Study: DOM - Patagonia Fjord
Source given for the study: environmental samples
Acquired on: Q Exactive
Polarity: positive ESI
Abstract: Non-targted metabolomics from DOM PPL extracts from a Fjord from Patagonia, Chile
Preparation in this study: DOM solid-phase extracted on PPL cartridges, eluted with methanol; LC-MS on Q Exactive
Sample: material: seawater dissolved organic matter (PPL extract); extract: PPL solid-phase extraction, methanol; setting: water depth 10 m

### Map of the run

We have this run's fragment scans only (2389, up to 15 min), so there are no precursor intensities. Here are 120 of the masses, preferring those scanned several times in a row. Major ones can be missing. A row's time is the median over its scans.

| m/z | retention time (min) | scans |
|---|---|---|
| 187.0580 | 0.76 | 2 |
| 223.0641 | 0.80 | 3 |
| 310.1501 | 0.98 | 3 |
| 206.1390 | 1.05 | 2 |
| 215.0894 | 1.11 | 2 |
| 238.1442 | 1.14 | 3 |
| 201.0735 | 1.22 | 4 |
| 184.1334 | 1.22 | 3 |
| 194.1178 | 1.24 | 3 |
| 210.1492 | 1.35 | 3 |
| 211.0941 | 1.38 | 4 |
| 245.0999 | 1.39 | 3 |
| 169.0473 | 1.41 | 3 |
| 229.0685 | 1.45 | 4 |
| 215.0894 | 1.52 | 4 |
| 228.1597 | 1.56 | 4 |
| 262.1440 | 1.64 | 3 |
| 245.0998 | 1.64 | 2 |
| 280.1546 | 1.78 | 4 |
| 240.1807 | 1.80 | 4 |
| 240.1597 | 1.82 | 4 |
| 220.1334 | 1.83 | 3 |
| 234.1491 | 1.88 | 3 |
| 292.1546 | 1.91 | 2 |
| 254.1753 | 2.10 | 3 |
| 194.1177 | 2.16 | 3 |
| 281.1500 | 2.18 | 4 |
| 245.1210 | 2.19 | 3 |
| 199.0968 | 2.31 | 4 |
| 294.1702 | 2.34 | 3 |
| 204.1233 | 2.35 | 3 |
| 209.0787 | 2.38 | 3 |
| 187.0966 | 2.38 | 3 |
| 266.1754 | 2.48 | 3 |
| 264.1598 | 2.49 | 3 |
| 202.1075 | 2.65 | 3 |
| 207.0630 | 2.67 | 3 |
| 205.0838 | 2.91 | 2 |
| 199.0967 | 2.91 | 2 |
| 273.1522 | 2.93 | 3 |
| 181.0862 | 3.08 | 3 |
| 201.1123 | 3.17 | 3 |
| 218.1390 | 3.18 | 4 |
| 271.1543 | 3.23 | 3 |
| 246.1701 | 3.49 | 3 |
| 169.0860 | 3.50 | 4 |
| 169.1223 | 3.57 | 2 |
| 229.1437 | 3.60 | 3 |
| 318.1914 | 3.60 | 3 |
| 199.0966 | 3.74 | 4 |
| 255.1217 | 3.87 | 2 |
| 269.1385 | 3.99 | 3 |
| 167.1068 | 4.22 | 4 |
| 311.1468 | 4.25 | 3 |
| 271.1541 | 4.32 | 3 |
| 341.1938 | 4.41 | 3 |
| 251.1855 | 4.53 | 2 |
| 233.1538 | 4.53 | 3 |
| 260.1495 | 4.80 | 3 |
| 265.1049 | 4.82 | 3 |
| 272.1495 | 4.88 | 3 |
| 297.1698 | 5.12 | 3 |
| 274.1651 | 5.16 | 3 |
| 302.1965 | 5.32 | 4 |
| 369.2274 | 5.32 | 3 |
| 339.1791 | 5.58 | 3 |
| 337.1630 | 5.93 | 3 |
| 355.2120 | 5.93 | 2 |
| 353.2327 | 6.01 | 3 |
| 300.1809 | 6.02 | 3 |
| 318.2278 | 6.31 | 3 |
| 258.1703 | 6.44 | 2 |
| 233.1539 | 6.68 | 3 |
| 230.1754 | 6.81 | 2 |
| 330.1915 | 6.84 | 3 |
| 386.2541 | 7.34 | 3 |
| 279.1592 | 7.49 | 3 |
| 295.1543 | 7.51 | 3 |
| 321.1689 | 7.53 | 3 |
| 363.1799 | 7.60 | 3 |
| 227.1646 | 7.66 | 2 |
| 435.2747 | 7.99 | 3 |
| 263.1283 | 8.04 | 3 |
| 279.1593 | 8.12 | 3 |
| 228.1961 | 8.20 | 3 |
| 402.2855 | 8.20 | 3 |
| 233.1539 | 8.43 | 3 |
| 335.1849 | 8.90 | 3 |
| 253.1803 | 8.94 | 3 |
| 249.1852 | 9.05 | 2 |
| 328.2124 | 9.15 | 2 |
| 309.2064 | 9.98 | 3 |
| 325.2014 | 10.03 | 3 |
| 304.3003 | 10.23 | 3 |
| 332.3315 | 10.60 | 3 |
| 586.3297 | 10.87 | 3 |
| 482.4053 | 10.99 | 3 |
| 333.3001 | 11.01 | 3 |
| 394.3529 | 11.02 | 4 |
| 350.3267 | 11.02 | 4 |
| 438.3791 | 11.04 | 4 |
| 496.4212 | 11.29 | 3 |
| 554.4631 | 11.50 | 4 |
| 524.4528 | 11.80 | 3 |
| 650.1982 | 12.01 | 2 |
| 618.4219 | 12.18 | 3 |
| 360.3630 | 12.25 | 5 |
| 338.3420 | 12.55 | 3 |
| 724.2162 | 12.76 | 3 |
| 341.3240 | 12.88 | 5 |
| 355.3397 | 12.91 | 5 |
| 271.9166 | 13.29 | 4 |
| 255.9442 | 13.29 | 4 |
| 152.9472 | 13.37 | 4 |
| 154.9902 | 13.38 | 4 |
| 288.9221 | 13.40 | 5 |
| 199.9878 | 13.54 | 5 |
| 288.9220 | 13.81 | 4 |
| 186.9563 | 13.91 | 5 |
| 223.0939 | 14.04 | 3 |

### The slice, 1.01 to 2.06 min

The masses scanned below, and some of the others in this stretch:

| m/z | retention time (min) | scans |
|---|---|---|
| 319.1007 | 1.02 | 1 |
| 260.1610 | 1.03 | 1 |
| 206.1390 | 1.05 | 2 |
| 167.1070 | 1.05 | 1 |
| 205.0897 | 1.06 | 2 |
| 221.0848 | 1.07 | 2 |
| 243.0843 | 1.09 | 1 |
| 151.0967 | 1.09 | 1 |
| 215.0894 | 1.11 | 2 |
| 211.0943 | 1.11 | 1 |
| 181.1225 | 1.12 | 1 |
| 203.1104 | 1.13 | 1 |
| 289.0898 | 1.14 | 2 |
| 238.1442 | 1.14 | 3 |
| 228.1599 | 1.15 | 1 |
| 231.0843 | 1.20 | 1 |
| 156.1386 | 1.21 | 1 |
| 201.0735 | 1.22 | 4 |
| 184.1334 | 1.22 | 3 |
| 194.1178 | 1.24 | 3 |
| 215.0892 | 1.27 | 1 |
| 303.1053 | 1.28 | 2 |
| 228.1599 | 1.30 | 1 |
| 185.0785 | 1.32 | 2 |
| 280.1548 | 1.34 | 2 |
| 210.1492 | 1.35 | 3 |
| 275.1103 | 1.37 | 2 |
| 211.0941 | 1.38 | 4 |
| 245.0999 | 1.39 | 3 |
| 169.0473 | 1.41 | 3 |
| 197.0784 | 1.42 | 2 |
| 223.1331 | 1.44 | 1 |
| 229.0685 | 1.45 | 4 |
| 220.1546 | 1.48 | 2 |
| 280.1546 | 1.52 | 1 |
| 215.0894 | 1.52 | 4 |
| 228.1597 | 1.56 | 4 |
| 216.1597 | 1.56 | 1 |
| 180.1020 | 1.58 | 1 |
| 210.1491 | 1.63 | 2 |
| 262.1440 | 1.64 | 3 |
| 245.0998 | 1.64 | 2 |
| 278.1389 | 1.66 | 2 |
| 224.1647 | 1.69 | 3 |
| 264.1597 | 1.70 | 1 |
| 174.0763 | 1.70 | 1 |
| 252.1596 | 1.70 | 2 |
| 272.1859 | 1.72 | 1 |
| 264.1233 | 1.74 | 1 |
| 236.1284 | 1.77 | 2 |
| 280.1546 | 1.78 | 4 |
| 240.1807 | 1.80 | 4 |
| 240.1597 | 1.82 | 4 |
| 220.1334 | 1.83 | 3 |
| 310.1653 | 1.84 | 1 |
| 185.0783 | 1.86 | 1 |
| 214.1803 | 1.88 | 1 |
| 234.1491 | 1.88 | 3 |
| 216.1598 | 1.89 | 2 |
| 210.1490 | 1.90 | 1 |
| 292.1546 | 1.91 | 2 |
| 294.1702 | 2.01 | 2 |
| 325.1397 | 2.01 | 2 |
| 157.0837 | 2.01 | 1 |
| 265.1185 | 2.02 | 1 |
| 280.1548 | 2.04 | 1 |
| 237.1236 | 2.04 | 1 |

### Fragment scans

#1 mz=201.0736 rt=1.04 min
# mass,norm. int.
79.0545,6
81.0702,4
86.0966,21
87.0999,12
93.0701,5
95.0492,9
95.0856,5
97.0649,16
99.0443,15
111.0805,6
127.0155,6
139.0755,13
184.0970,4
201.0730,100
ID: No confident match or formula.

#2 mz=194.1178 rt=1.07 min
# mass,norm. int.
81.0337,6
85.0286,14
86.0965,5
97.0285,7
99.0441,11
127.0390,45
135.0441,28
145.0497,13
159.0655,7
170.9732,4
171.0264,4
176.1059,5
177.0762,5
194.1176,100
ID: Neutral losses: C3H9N to 135.0441. By mass alone: 99.0441 C5H7O2+, 97.0285 C5H5O2+, 86.0965 C5H12N+, 85.0286 C4H5O2+, 81.0337 C5H5O+.

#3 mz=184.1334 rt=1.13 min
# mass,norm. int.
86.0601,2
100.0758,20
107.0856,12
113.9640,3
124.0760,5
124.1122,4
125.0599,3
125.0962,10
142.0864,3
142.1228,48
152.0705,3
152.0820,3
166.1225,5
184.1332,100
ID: Ion formula C10H18NO2+; adduct and structure open. Confidence 0.99.
Annotated peaks: m/z 184.1332 C10H18NO2+ precursor; m/z 166.1225 C10H16NO+ (H2O lost); m/z 142.1228 C8H16NO+ (C2H2O lost); m/z 142.0864 C7H12NO2+ (C3H6 lost); m/z 125.0599 C7H9O2+ (C3H9N lost); m/z 124.1122 C8H14N+ (C2H4O2 lost); m/z 124.0760 C7H10NO+ (C3H8O lost); m/z 107.0856 C8H11+ (C2H7NO2 lost); m/z 100.0758 C5H10NO+ (C5H8O lost); m/z 86.0601 C4H8NO+ (C6H10O lost)

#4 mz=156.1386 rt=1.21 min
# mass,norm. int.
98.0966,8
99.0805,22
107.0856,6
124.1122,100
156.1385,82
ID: C9H18NO+; most likely C9H17NO as [M+H]+. No structure assigned. Confidence 0.76.
Annotated peaks: m/z 156.1385 C9H18NO+ precursor; m/z 124.1122 C8H14N+ (CH4O lost); m/z 107.0856 C8H11+; m/z 99.0805 C6H11O+ (C3H7N lost); m/z 98.0966 C6H12N+ (C3H6O lost)

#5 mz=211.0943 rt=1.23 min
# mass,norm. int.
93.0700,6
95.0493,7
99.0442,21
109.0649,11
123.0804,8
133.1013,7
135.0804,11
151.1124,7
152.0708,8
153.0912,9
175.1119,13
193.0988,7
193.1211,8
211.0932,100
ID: C9H16NaO4+; most likely C9H16O4 as [M+Na]+. No structure assigned. Confidence 0.74.
Annotated peaks: m/z 211.0932 C9H16NaO4+ precursor; m/z 153.0912 C9H13O2+; m/z 109.0649 C7H9O+; m/z 99.0442 C5H7O2+ (C4H9NaO2 lost); m/z 95.0493 C6H7O+; m/z 93.0700 C7H9+

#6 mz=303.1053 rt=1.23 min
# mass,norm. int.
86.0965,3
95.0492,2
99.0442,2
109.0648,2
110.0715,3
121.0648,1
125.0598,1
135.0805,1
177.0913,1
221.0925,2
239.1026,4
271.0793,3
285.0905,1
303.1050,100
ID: Neutral losses: CH4O to 271.0793. By mass alone: 125.0598 C7H9O2+, 121.0648 C8H9O+, 110.0715 C5H8N3+, 109.0648 C7H9O+, 99.0442 C5H7O2+, 95.0492 C6H7O+, 86.0965 C5H12N+. Often a marker: 110.0715 (histidine immonium), 86.0965 (leucine or isoleucine immonium); isomers are possible.

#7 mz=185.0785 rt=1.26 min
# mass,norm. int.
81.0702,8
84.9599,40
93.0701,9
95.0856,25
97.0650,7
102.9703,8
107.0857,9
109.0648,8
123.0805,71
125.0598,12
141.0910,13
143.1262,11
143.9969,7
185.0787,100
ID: Unassigned.

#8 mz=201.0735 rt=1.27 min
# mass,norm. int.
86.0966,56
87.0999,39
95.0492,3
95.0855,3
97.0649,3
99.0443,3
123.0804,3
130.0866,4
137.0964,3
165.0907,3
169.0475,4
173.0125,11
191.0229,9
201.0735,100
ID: Unassigned.

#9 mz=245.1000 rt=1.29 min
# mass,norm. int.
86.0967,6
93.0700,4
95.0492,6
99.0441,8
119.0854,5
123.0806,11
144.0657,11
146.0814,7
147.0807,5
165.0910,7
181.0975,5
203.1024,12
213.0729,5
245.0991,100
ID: Neutral losses: CH4O to 213.0729. By mass alone: 165.0910 C10H13O2+, 119.0854 C9H11+, 99.0441 C5H7O2+, 95.0492 C6H7O+, 93.0700 C7H9+, 86.0967 C5H12N+. Often a marker: 86.0967 (leucine or isoleucine immonium); isomers are possible.

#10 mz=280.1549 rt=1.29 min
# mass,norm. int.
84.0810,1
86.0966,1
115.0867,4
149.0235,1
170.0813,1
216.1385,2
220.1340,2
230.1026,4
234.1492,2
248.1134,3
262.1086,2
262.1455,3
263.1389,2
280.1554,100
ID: Tentative composition C15H22NO4+. Confidence 0.64.
Annotated peaks: m/z 280.1554 C15H22NO4+ precursor; m/z 234.1492 C14H20NO2+ (CH2O2 lost); m/z 220.1340 C13H18NO2+ (C2H4O2 lost); m/z 216.1385 C14H18NO+ (CH2O2 + H2O lost); m/z 170.0813 C8H12NO3+ (C7H10O lost); m/z 149.0235 C8H5O3+ (C7H17NO lost); m/z 86.0966 C5H12N+ (C10H10O4 lost); m/z 84.0810 C5H10N+ (C10H12O4 lost)

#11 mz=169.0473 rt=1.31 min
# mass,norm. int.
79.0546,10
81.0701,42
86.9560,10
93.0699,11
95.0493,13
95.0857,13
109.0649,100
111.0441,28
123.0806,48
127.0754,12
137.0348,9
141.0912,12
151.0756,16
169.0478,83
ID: Tentative composition C6H10NaO4+.

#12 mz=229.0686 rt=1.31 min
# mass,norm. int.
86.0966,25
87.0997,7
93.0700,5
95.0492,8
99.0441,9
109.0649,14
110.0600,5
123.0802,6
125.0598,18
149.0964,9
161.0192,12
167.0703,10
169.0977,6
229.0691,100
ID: By mass alone: 110.0600 C6H8NO+, 99.0441 C5H7O2+.

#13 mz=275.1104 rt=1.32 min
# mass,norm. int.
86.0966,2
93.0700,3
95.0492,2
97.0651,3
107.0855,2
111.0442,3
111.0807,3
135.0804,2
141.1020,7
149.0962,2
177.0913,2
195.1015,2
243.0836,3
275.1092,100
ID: Neutral losses: CH4O to 243.0836. By mass alone: 141.1020 C7H13N2O+, 111.0807 C7H11O+, 111.0442 C6H7O2+, 107.0855 C8H11+, 97.0651 C6H9O+, 95.0492 C6H7O+, 93.0700 C7H9+, 86.0966 C5H12N+. Often a marker: 86.0966 (leucine or isoleucine immonium); isomers are possible.

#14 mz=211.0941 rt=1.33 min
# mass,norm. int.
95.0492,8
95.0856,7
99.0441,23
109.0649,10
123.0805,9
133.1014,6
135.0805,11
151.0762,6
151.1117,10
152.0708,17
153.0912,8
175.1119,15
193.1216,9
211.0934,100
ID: C9H16NaO4+; most likely C9H16O4 as [M+Na]+. No structure assigned. Confidence 0.74.
Annotated peaks: m/z 211.0934 C9H16NaO4+ precursor; m/z 153.0912 C9H13O2+; m/z 151.0762 C9H11O2+; m/z 109.0649 C7H9O+; m/z 99.0441 C5H7O2+ (C4H9NaO2 lost); m/z 95.0856 C7H11+ (C2H5NaO4 lost); m/z 95.0492 C6H7O+

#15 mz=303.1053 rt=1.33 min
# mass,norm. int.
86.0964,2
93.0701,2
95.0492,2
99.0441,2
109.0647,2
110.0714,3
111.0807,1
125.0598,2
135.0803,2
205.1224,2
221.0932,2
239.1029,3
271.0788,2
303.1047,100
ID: Neutral losses: CH4O to 271.0788. By mass alone: 125.0598 C7H9O2+, 111.0807 C7H11O+, 110.0714 C5H8N3+, 109.0647 C7H9O+, 99.0441 C5H7O2+, 95.0492 C6H7O+, 93.0701 C7H9+, 86.0964 C5H12N+. Often a marker: 110.0714 (histidine immonium), 86.0964 (leucine or isoleucine immonium); isomers are possible.

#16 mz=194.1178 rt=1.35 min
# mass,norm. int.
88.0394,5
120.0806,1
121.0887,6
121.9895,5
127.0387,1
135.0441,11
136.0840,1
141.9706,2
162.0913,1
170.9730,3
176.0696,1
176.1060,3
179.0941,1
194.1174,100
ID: C11H16NO2+; most likely C11H15NO2 as [M+H]+. No structure assigned. Confidence 0.85.
Annotated peaks: m/z 194.1174 C11H16NO2+ precursor; m/z 162.0913 C10H12NO+ (CH4O lost); m/z 135.0441 C8H7O2+ (C3H9N lost); m/z 120.0806 C8H10N+ (C3H6O2 lost); m/z 88.0394 C3H6NO2+ (C8H10 lost)

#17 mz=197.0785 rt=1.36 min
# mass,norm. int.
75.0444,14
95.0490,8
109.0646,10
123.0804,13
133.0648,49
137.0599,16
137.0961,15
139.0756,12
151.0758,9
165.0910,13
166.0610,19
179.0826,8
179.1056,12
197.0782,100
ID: By mass alone: 75.0444 C3H7O2+.

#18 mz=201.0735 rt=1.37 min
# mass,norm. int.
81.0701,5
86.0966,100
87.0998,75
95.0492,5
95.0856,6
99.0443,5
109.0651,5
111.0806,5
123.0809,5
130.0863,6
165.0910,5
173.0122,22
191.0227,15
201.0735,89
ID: No annotation.

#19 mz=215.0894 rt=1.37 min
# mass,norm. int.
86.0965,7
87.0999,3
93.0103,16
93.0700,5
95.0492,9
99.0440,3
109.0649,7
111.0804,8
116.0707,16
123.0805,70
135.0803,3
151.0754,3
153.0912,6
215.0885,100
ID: No annotation.

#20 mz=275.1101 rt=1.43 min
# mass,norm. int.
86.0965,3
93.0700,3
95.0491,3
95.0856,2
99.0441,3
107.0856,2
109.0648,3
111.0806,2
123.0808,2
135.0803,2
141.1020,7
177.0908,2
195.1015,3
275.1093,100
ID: By mass alone: 141.1020 C7H13N2O+, 111.0806 C7H11O+, 109.0648 C7H9O+, 107.0856 C8H11+, 99.0441 C5H7O2+, 95.0856 C7H11+, 95.0491 C6H7O+, 93.0700 C7H9+, 86.0965 C5H12N+. Often a marker: 86.0965 (leucine or isoleucine immonium); isomers are possible. Formula candidates: C8H15N6O5+, score 0.21.

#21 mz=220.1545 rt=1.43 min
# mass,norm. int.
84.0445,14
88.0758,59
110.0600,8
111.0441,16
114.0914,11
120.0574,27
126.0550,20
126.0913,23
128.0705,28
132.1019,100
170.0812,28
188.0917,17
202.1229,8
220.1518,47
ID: C10H22NO4+; most likely C10H21NO4 as [M+H]+. No structure assigned. Confidence 0.90.
Annotated peaks: m/z 220.1518 C10H22NO4+ precursor; m/z 132.1019 C6H14NO2+ (C4H8O2 lost); m/z 126.0913 C7H12NO+; m/z 120.0574 C8H8O+•; m/z 114.0914 C6H12NO+ (C4H10O3 lost); m/z 111.0441 C6H7O2+; m/z 110.0600 C6H8NO+; m/z 88.0758 C4H10NO+ (C6H12O3 lost); m/z 84.0445 C4H6NO+

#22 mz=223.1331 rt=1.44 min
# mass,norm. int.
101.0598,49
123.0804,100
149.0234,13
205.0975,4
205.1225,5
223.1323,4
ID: Ion formula C13H19O3+; adduct and structure open. Confidence 1.00.
Annotated peaks: m/z 223.1323 C13H19O3+ precursor; m/z 205.1225 C13H17O2+ (H2O lost); m/z 101.0598 C5H9O2+ (C8H10O lost)

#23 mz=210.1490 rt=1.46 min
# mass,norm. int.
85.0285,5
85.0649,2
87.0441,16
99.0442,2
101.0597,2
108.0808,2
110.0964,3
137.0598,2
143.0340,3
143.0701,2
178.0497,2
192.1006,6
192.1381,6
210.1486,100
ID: Ion formula C12H20NO2+; adduct and structure open. Confidence 1.00.
Annotated peaks: m/z 210.1486 C12H20NO2+ precursor; m/z 192.1381 C12H18NO+ (H2O lost); m/z 137.0598 C8H9O2+ (C4H11N lost); m/z 110.0964 C7H12N+ (C5H8O2 lost); m/z 108.0808 C7H10N+ (C5H10O2 lost); m/z 101.0597 C5H9O2+ (C7H11N lost); m/z 99.0442 C5H7O2+ (C7H13N lost); m/z 87.0441 C4H7O2+ (C8H13N lost); m/z 85.0649 C5H9O+ (C7H11NO lost); m/z 85.0285 C4H5O2+ (C8H15N lost)

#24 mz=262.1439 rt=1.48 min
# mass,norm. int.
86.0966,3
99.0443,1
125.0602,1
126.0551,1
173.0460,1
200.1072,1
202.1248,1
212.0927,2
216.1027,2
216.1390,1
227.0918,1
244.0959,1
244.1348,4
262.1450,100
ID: Tentative composition C15H20NO3+. Confidence 0.88.
Annotated peaks: m/z 262.1450 C15H20NO3+ precursor; m/z 216.1390 C14H18NO+ (CH2O2 lost); m/z 216.1027 C13H14NO2+ (C2H6O lost); m/z 200.1072 C13H14NO+ (C2H6O2 lost); m/z 126.0551 C6H8NO2+ (C9H12O lost); m/z 125.0602 C7H9O2+ (C8H11NO lost); m/z 99.0443 C5H7O2+ (C10H13NO lost); m/z 86.0966 C5H12N+ (C10H8O3 lost)

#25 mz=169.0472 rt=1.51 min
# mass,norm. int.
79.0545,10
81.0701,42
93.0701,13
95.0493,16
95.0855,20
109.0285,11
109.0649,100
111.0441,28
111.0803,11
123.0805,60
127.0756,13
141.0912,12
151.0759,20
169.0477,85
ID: Tentative composition C6H10NaO4+.

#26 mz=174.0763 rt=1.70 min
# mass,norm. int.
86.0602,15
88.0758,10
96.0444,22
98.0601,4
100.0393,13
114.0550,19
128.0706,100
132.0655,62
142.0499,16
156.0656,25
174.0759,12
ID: C7H12NO4+; most likely C7H11NO4 as [M+H]+. No structure assigned. Confidence 1.00.
Annotated peaks: m/z 174.0759 C7H12NO4+ precursor; m/z 156.0656 C7H10NO3+ (H2O lost); m/z 142.0499 C6H8NO3+ (CH4O lost); m/z 132.0655 C5H10NO3+ (C2H2O lost); m/z 128.0706 C6H10NO2+ (CH2O2 lost); m/z 114.0550 C5H8NO2+ (C2H4O2 lost); m/z 100.0393 C4H6NO2+ (C3H6O2 lost); m/z 96.0444 C5H6NO+ (C2H6O3 lost); m/z 88.0758 C4H10NO+ (C3H2O3 lost); m/z 86.0602 C4H8NO+ (C3H4O3 lost)

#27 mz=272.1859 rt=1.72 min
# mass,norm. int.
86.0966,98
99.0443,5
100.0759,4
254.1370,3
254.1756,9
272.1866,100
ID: Ion formula C14H26NO4+; adduct and structure open. Confidence 0.99.
Annotated peaks: m/z 272.1866 C14H26NO4+ precursor; m/z 254.1756 C14H24NO3+ (H2O lost); m/z 99.0443 C5H7O2+ (C9H19NO2 lost); m/z 86.0966 C5H12N+ (C9H14O4 lost)

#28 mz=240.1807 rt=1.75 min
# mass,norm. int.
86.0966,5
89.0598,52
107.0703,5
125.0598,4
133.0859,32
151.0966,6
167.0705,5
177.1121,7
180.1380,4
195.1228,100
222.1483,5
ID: C10H26NO5+; most likely C10H22O5 as [M+NH4]+. No structure assigned. Confidence 0.93. Likely class: Organooxygen compounds.
Annotated peaks: m/z 195.1228 C8H19O5+ (C2H7N lost); m/z 177.1121 C8H17O4+; m/z 151.0966 C6H15O4+ (C4H11NO lost); m/z 125.0598 C7H9O2+; m/z 107.0703 C4H11O3+ (C6H15NO2 lost); m/z 89.0598 C4H9O2+
Candidates for C10H22O5 [M+NH4]+, with the chance of each: 43% 3,6,9,12-Tetraoxatetradecan-1-ol, CCOCCOCCOCCOCCO; 57% not listed

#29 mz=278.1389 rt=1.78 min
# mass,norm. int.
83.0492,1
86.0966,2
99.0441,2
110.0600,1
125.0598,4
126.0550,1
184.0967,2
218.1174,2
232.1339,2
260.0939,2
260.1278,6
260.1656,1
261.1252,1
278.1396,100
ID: Ion formula C15H20NO4+; adduct and structure open. Confidence 1.00.
Annotated peaks: m/z 278.1396 C15H20NO4+ precursor; m/z 260.1278 C15H18NO3+ (H2O lost); m/z 232.1339 C14H18NO2+ (CH2O2 lost); m/z 218.1174 C13H16NO2+ (C2H4O2 lost); m/z 184.0967 C9H14NO3+ (C6H6O lost); m/z 126.0550 C6H8NO2+ (C9H12O2 lost); m/z 125.0598 C7H9O2+ (C8H11NO2 lost); m/z 110.0600 C6H8NO+ (C9H12O3 lost); m/z 99.0441 C5H7O2+ (C10H13NO2 lost); m/z 86.0966 C5H12N+ (C10H8O4 lost); m/z 83.0492 C5H7O+ (C10H13NO3 lost)

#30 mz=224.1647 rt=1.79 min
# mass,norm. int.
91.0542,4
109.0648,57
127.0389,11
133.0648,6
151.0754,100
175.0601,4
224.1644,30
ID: Ion formula C13H22NO2+; adduct and structure open. Confidence 1.00.
Annotated peaks: m/z 224.1644 C13H22NO2+ precursor; m/z 151.0754 C9H11O2+ (C4H11N lost); m/z 109.0648 C7H9O+ (C6H13NO lost); m/z 91.0542 C7H7+ (C6H15NO2 lost)

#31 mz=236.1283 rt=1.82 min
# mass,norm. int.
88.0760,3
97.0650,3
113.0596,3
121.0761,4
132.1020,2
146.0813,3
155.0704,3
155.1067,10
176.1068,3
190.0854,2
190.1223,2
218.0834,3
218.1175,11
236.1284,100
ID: C13H18NO3+; most likely C13H17NO3 as [M+H]+. No structure assigned. Confidence 0.70.
Annotated peaks: m/z 236.1284 C13H18NO3+ precursor; m/z 218.1175 C13H16NO2+ (H2O lost); m/z 190.1223 C12H16NO+ (CH2O2 lost); m/z 190.0854 C11H12NO2+ (C2H6O lost); m/z 176.1068 C11H14NO+ (C2H4O2 lost); m/z 155.1067 C9H15O2+ (C4H3NO lost); m/z 155.0704 C8H11O3+ (C5H7N lost); m/z 146.0813 C6H12NO3+ (C7H6 lost); m/z 132.1020 C6H14NO2+ (C7H4O lost); m/z 113.0596 C6H9O2+ (C7H9NO lost); m/z 97.0650 C6H9O+ (C7H9NO2 lost); m/z 88.0760 C4H10NO+ (C9H8O2 lost)

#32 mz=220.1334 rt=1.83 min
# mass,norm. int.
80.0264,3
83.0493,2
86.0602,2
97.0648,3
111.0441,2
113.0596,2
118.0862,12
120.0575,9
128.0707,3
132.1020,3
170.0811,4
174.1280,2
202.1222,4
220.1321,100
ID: Tentative composition C13H18NO2+. Confidence 0.86.
Annotated peaks: m/z 220.1321 C13H18NO2+ precursor; m/z 202.1222 C13H16NO+ (H2O lost); m/z 174.1280 C12H16N+ (CH2O2 lost); m/z 132.1020 C6H14NO2+ (C7H4 lost); m/z 128.0707 C6H10NO2+ (C7H8 lost); m/z 120.0575 C8H8O+•; m/z 118.0862 C5H12NO2+ (C8H6 lost); m/z 113.0596 C6H9O2+ (C7H9N lost); m/z 111.0441 C6H7O2+ (C7H11N lost); m/z 97.0648 C6H9O+ (C7H9NO lost); m/z 86.0602 C4H8NO+ (C9H10O lost); m/z 83.0493 C5H7O+ (C8H11NO lost); m/z 80.0264 C5H4O+•

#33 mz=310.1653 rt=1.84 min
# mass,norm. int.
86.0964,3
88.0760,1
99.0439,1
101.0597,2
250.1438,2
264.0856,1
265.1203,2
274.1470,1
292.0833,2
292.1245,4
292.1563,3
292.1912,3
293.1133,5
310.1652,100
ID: Tentative composition C16H24NO5+. Confidence 0.58.
Annotated peaks: m/z 310.1652 C16H24NO5+ precursor; m/z 250.1438 C14H20NO3+ (C2H4O2 lost); m/z 101.0597 C5H9O2+; m/z 99.0439 C5H7O2+; m/z 88.0760 C4H10NO+; m/z 86.0964 C5H12N+

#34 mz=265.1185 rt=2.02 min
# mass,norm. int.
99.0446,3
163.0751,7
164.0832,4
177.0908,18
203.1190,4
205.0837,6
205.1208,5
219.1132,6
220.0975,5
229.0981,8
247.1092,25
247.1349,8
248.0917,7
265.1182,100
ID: C13H17N2O4+; most likely C13H16N2O4 as [M+H]+. No structure assigned. Confidence 0.83.
Annotated peaks: m/z 265.1182 C13H17N2O4+ precursor; m/z 248.0917 C13H14NO4+ (NH3 lost); m/z 229.0981 C13H13N2O2+ (2 H2O lost); m/z 220.0975 C12H14NO3+ (CH3NO lost); m/z 219.1132 C12H15N2O2+ (CH2O2 lost); m/z 177.0908 C11H13O2+ (C2H4N2O2 lost); m/z 164.0832 C10H12O2+•; m/z 163.0751 C10H11O2+ (C3H6N2O2 lost); m/z 99.0446 C5H7O2+ (C8H10N2O2 lost)
Candidates for C13H16N2O4 [M+H]+, with the chance of each: 29% COc1ccc(C2=NNC(=O)CC2CO)cc1OC; 71% not listed

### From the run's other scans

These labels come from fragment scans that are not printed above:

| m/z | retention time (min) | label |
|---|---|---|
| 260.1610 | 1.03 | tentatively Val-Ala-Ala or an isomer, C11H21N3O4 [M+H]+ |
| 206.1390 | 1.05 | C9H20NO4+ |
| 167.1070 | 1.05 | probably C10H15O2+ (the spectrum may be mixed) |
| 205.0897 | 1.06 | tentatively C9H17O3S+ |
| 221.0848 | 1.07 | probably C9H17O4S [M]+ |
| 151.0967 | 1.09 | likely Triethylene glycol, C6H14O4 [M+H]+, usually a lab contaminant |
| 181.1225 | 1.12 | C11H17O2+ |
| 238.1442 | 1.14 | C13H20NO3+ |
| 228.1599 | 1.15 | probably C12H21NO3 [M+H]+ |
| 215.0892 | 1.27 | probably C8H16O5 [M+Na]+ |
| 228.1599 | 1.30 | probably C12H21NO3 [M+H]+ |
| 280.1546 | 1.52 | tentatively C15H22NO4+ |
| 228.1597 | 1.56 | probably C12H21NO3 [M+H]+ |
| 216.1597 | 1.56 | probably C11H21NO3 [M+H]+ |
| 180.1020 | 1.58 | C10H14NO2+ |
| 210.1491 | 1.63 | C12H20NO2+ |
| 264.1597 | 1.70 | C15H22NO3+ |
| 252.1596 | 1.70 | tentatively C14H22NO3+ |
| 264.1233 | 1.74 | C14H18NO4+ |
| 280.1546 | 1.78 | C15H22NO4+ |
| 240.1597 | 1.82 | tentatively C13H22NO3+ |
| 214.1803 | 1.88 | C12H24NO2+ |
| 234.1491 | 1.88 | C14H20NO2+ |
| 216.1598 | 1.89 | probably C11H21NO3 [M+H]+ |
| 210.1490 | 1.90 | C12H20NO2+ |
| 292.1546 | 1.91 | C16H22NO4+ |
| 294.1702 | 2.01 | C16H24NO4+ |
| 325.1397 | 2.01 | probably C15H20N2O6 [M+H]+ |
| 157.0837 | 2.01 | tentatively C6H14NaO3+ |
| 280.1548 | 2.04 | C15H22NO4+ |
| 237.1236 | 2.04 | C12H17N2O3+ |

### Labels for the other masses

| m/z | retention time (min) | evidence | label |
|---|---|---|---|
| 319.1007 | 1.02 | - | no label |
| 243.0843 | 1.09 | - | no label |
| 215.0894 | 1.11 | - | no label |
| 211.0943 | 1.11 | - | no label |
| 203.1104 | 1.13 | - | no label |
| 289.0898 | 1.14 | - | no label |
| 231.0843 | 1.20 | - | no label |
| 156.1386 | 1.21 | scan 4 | probably C9H17NO [M+H]+ |
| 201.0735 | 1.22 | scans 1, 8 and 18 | no label |
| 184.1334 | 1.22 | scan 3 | C10H18NO2+ |
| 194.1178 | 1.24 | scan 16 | probably C11H15NO2 [M+H]+ |
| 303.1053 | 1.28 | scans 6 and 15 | no label |
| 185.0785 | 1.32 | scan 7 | no label |
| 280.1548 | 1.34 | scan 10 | tentatively C15H22NO4+ |
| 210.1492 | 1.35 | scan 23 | C12H20NO2+ |
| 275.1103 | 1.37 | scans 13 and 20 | no label |
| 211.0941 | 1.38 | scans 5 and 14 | probably C9H16O4 [M+Na]+ |
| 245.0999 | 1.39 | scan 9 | no label |
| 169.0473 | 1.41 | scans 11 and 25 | tentatively C6H10NaO4+ |
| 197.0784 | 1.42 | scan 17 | no label |
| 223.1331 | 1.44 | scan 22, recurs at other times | C13H19O3+ (perhaps background, or a peak's tail) |
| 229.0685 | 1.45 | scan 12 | no label |
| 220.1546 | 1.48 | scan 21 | probably C10H21NO4 [M+H]+ |
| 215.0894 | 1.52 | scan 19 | no label |
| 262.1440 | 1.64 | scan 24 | tentatively C15H20NO3+ |
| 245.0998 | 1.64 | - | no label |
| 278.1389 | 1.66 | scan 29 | C15H20NO4+ |
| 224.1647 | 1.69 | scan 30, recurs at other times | C13H22NO2+ (perhaps background, or a peak's tail) |
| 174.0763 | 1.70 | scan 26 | probably C7H11NO4 [M+H]+ |
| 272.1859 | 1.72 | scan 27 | C14H26NO4+ |
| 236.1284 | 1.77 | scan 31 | probably C13H17NO3 [M+H]+ |
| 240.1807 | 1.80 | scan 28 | probably C10H22O5 [M+NH4]+ |
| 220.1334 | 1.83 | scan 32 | tentatively C13H18NO2+ |
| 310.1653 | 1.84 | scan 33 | tentatively C16H24NO5+ |
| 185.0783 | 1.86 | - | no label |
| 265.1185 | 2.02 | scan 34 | probably C13H16N2O4 [M+H]+ |